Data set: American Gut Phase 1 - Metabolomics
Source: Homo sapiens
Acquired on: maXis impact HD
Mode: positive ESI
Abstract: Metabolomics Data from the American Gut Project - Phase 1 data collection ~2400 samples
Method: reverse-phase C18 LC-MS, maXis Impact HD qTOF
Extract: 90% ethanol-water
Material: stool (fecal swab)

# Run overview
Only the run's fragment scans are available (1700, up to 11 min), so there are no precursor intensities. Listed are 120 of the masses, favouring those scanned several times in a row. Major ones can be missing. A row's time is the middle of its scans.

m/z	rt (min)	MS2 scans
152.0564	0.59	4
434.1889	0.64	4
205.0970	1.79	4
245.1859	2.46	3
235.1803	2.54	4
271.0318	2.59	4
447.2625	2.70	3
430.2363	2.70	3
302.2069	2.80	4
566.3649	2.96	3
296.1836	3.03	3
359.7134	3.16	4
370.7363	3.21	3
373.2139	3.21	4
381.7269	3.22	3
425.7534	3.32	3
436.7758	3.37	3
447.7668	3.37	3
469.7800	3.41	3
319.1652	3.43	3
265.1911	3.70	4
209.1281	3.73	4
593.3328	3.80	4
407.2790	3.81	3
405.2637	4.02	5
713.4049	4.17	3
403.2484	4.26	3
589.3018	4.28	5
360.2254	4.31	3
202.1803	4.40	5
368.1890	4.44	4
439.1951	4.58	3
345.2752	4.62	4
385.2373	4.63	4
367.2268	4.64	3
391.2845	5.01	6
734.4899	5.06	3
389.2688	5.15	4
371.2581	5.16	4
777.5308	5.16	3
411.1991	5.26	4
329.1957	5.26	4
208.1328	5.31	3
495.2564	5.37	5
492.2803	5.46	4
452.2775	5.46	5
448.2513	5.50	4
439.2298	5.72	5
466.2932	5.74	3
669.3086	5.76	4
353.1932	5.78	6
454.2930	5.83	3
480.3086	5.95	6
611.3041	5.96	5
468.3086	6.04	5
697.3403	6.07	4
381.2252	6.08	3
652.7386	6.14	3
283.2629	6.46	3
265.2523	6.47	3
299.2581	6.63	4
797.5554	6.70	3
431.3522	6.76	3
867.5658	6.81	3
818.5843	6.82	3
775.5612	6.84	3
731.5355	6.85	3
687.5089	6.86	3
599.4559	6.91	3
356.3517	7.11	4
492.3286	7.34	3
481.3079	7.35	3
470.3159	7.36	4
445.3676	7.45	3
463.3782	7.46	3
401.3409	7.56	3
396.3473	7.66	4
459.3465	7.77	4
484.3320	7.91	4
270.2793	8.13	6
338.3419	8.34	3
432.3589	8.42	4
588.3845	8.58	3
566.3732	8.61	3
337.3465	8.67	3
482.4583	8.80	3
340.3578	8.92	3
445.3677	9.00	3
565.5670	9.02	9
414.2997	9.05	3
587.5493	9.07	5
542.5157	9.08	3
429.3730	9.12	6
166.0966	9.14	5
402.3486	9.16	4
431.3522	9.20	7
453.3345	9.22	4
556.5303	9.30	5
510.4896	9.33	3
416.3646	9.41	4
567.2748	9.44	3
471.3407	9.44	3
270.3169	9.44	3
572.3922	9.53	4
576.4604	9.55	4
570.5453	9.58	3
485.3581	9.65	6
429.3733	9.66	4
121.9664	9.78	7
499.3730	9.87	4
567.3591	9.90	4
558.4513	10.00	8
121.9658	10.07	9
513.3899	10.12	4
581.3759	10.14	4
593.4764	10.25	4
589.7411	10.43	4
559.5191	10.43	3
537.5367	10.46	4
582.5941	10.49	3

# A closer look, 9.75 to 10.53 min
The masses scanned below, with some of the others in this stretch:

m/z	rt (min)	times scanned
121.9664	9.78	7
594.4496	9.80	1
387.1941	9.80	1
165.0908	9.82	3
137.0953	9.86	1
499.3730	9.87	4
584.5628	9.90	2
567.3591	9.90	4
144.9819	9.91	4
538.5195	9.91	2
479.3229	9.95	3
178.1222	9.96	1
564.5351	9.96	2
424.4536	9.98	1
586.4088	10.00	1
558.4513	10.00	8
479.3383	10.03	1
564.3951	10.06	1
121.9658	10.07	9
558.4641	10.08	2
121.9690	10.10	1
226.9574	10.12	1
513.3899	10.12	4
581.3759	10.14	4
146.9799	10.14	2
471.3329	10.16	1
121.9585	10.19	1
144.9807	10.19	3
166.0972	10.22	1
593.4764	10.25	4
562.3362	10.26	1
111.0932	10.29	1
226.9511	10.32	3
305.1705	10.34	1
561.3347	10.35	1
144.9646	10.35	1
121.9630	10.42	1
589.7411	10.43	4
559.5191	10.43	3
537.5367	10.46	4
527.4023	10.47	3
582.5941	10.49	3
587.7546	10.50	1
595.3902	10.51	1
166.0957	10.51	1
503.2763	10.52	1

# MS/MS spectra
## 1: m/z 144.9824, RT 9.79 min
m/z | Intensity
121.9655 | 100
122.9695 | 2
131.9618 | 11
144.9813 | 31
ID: Reads as inorganic or metal-containing ion. (p = 0.80)

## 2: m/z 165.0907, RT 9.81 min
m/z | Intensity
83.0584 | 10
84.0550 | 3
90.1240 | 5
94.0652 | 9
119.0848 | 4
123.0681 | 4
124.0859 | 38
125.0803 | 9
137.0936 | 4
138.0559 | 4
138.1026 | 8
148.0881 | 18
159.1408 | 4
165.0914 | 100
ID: Tentative composition C10H13O2+. A better scan would help confirm this.

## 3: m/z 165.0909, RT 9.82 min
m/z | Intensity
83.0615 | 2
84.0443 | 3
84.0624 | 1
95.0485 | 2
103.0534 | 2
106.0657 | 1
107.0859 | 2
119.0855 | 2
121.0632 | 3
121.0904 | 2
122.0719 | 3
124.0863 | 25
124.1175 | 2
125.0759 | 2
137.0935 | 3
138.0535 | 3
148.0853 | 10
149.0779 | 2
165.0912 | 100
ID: Tentative composition C10H13O2+. A better scan would help confirm this.

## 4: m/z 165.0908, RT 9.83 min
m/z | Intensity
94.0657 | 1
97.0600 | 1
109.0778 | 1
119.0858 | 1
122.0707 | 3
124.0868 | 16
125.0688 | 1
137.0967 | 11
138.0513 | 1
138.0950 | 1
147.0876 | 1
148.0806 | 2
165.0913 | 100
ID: Likely formula C10H12O2 ([M+H]+, ion C10H13O2+).

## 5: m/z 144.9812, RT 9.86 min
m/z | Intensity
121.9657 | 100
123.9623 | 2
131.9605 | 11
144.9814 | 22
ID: Reads as inorganic or metal-containing ion. (p = 0.80)

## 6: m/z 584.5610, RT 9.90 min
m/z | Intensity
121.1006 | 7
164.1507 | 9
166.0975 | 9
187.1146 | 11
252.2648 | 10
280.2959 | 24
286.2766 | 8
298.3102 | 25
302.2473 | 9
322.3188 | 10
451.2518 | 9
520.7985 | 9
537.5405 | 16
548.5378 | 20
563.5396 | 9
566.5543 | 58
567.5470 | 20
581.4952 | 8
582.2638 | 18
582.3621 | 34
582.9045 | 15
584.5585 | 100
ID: Tentative composition C36H74NO4+.

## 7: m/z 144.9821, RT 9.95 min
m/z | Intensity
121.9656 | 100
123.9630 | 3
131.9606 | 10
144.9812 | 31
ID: Reads as inorganic or metal-containing ion. (p = 0.80)

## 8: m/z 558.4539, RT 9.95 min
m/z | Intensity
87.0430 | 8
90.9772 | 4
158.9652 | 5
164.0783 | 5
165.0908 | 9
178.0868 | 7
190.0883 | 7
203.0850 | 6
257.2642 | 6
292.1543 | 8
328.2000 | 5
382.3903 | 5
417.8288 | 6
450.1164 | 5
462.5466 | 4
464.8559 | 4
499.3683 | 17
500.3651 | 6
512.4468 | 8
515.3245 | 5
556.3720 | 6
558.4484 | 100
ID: Losses from the precursor: CH2O2 to 512.4468. No formula scored well. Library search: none.

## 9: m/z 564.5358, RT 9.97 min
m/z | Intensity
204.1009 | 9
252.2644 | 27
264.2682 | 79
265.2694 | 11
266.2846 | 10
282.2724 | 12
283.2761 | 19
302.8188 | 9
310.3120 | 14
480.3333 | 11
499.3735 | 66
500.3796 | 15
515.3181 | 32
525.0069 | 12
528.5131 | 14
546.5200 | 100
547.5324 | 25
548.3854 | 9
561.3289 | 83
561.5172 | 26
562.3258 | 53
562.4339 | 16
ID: The ion is C36H70NO3+. Some main peaks are unassigned, so the spectrum may be mixed.

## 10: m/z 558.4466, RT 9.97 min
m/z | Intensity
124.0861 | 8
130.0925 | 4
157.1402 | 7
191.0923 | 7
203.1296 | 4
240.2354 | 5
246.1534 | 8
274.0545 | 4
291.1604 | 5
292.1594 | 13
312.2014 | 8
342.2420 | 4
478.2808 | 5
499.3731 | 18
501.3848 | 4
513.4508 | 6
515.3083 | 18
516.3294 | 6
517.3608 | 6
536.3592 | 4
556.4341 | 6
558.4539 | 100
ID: Losses from the precursor: C3H9N to 499.3731. By mass alone: 124.0861 C6H10N3+. No formula scored well. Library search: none.

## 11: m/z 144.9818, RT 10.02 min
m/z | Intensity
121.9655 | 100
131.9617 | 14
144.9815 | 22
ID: Reads as inorganic or metal-containing ion. (p = 0.80)

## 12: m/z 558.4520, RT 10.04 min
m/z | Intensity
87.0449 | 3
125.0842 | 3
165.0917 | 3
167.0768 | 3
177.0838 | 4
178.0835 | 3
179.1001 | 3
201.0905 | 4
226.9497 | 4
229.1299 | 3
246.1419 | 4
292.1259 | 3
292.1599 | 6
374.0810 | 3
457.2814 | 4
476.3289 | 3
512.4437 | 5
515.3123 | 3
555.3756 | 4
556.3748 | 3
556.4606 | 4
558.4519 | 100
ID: Tentative composition C35H60NO4+.

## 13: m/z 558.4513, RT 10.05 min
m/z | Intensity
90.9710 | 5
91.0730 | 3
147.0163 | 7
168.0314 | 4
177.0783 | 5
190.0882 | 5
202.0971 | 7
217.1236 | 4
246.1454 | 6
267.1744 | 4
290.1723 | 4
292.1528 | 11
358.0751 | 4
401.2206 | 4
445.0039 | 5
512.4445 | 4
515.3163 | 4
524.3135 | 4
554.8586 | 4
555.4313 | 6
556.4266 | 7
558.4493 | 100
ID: Tentative composition C35H60NO4+.

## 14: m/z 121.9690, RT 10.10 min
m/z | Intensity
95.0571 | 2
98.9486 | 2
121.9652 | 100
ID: Reads as inorganic or metal-containing ion. A better scan would help confirm this. (p = 0.73)

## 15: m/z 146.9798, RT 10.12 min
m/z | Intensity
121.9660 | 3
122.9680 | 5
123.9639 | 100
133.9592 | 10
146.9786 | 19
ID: Reads as inorganic or metal-containing ion. (p = 0.80)

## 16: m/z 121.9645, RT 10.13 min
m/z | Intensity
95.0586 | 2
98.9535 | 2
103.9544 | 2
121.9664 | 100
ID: Reads as inorganic or metal-containing ion. A better scan would help confirm this. (p = 0.77)

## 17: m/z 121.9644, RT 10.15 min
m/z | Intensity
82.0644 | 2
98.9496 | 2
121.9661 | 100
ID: Reads as inorganic or metal-containing ion. A better scan would help confirm this. (p = 0.78)

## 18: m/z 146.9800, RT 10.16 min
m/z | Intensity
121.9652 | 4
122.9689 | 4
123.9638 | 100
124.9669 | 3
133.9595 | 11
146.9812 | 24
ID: Reads as inorganic or metal-containing ion. (p = 0.80)

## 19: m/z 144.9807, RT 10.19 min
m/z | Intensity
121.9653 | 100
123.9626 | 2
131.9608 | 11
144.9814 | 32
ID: Reads as inorganic or metal-containing ion. (p = 0.80)

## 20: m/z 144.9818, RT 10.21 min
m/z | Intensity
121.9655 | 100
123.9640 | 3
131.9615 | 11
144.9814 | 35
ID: Reads as inorganic or metal-containing ion. (p = 0.80)

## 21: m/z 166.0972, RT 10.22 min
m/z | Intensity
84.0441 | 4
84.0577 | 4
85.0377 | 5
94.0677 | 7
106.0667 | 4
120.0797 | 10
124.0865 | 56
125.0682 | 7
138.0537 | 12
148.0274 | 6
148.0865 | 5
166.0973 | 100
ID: Likely formula C8H11N3O ([M+H]+, ion C8H12N3O+). (p = 0.93). Class: Organonitrogen compounds. A better scan would help confirm this.
Annotated peaks:
- m/z 84.0441 C4H6NO+ (loss of C4H6N2)
- m/z 124.0865 C6H10N3+ (loss of C2H2O)
- m/z 148.0865 C8H10N3+ (loss of H2O)
- m/z 166.0973 precursor

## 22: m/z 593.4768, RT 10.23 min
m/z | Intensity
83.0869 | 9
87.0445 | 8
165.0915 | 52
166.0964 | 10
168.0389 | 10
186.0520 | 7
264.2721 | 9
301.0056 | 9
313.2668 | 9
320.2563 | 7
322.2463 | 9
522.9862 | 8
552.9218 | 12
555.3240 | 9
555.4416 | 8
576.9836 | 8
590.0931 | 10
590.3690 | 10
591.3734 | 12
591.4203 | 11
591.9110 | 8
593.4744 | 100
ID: Tentative composition C36H65O6+.

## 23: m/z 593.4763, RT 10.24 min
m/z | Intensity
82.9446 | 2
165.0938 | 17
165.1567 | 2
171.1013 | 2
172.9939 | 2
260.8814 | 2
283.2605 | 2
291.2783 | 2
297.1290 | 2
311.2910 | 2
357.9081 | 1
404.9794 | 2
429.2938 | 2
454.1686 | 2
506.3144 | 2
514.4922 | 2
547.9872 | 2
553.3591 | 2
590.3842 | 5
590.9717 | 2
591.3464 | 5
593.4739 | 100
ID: Tentative composition C36H65O6+. A better scan would help confirm this.

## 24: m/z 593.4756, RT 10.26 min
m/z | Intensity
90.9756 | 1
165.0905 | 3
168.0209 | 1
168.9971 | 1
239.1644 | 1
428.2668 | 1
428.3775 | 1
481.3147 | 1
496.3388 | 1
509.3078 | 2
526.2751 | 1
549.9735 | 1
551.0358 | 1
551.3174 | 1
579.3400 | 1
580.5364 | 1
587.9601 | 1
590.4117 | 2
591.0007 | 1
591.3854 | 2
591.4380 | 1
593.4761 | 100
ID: Tentative composition C36H65O6+. A better scan would help confirm this.

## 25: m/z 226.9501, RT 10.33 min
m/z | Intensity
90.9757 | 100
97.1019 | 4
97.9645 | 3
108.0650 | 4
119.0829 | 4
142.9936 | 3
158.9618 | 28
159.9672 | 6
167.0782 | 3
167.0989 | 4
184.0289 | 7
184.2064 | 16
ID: Reads as salt cluster ion. A better scan would help confirm this. (p = 0.95)

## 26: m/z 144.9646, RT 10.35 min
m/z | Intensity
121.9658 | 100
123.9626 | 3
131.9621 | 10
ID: Reads as inorganic or metal-containing ion. (p = 0.80)

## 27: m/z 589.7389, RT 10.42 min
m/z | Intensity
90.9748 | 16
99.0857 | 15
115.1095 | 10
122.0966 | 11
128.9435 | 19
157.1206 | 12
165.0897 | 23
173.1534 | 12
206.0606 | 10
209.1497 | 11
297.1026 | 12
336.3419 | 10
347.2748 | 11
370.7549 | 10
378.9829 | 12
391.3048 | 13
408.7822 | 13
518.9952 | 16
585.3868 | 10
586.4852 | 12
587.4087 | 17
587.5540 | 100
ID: By mass alone: 173.1534 C10H21O2+, 122.0966 C8H12N+. No formula scored well. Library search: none.

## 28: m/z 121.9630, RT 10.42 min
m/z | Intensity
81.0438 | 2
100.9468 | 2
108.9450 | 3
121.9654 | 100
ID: Reads as inorganic or metal-containing ion. A better scan would help confirm this. (p = 0.67)

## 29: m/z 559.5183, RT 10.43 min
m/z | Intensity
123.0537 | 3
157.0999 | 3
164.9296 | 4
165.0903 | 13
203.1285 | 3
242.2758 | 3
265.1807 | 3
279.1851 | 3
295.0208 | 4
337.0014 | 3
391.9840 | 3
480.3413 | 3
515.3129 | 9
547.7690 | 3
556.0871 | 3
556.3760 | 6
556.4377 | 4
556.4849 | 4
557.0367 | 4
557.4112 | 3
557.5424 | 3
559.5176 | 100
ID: Tentative composition C34H68N2NaO2+. This ion alone may not settle the call.

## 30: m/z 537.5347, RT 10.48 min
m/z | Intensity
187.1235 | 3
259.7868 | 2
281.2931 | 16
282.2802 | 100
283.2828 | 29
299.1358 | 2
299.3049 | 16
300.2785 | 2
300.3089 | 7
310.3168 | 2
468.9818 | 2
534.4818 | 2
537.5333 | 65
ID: The ion is C34H69N2O2+. A better scan would help confirm this.

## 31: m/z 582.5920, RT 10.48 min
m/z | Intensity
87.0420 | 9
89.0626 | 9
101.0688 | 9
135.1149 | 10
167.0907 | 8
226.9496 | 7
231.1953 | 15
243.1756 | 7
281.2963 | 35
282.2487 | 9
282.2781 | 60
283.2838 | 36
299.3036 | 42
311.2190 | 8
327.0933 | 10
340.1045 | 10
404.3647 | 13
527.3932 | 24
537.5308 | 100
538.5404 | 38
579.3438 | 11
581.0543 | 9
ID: Tentative composition C36H76N3O2+. A better scan would help confirm this.

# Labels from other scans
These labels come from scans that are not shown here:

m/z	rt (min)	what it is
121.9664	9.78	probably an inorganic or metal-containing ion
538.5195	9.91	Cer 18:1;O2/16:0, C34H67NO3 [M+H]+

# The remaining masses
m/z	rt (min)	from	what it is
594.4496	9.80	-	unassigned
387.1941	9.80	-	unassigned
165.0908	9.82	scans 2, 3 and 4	probably C10H12O2 [M+H]+
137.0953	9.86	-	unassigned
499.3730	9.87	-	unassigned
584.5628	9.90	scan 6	tentatively C36H74NO4+
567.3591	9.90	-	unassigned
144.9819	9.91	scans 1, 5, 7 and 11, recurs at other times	probably an inorganic or metal-containing ion (perhaps background, or a peak's tail)
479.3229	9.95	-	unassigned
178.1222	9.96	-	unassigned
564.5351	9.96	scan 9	probably C36H70NO3+ (the spectrum may be mixed)
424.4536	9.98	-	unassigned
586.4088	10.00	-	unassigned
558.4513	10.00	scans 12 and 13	tentatively C35H60NO4+
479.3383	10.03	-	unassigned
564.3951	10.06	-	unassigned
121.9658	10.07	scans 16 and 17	probably an inorganic or metal-containing ion
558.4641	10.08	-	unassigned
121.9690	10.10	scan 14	probably an inorganic or metal-containing ion
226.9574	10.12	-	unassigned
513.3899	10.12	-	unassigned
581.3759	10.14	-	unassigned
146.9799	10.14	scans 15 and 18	probably an inorganic or metal-containing ion
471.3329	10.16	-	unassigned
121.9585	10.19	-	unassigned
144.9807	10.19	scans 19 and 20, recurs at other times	probably an inorganic or metal-containing ion (perhaps background, or a peak's tail)
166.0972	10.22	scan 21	probably C8H11N3O [M+H]+
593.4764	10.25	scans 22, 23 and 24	tentatively C36H65O6+
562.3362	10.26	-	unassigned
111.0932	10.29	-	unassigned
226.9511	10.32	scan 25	probably a salt cluster ion
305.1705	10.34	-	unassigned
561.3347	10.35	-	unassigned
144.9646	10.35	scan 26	probably an inorganic or metal-containing ion
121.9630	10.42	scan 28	probably an inorganic or metal-containing ion
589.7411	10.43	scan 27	unassigned
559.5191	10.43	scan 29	tentatively C34H68N2NaO2+
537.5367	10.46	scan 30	probably C34H69N2O2+
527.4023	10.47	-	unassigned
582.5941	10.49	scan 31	tentatively C36H76N3O2+
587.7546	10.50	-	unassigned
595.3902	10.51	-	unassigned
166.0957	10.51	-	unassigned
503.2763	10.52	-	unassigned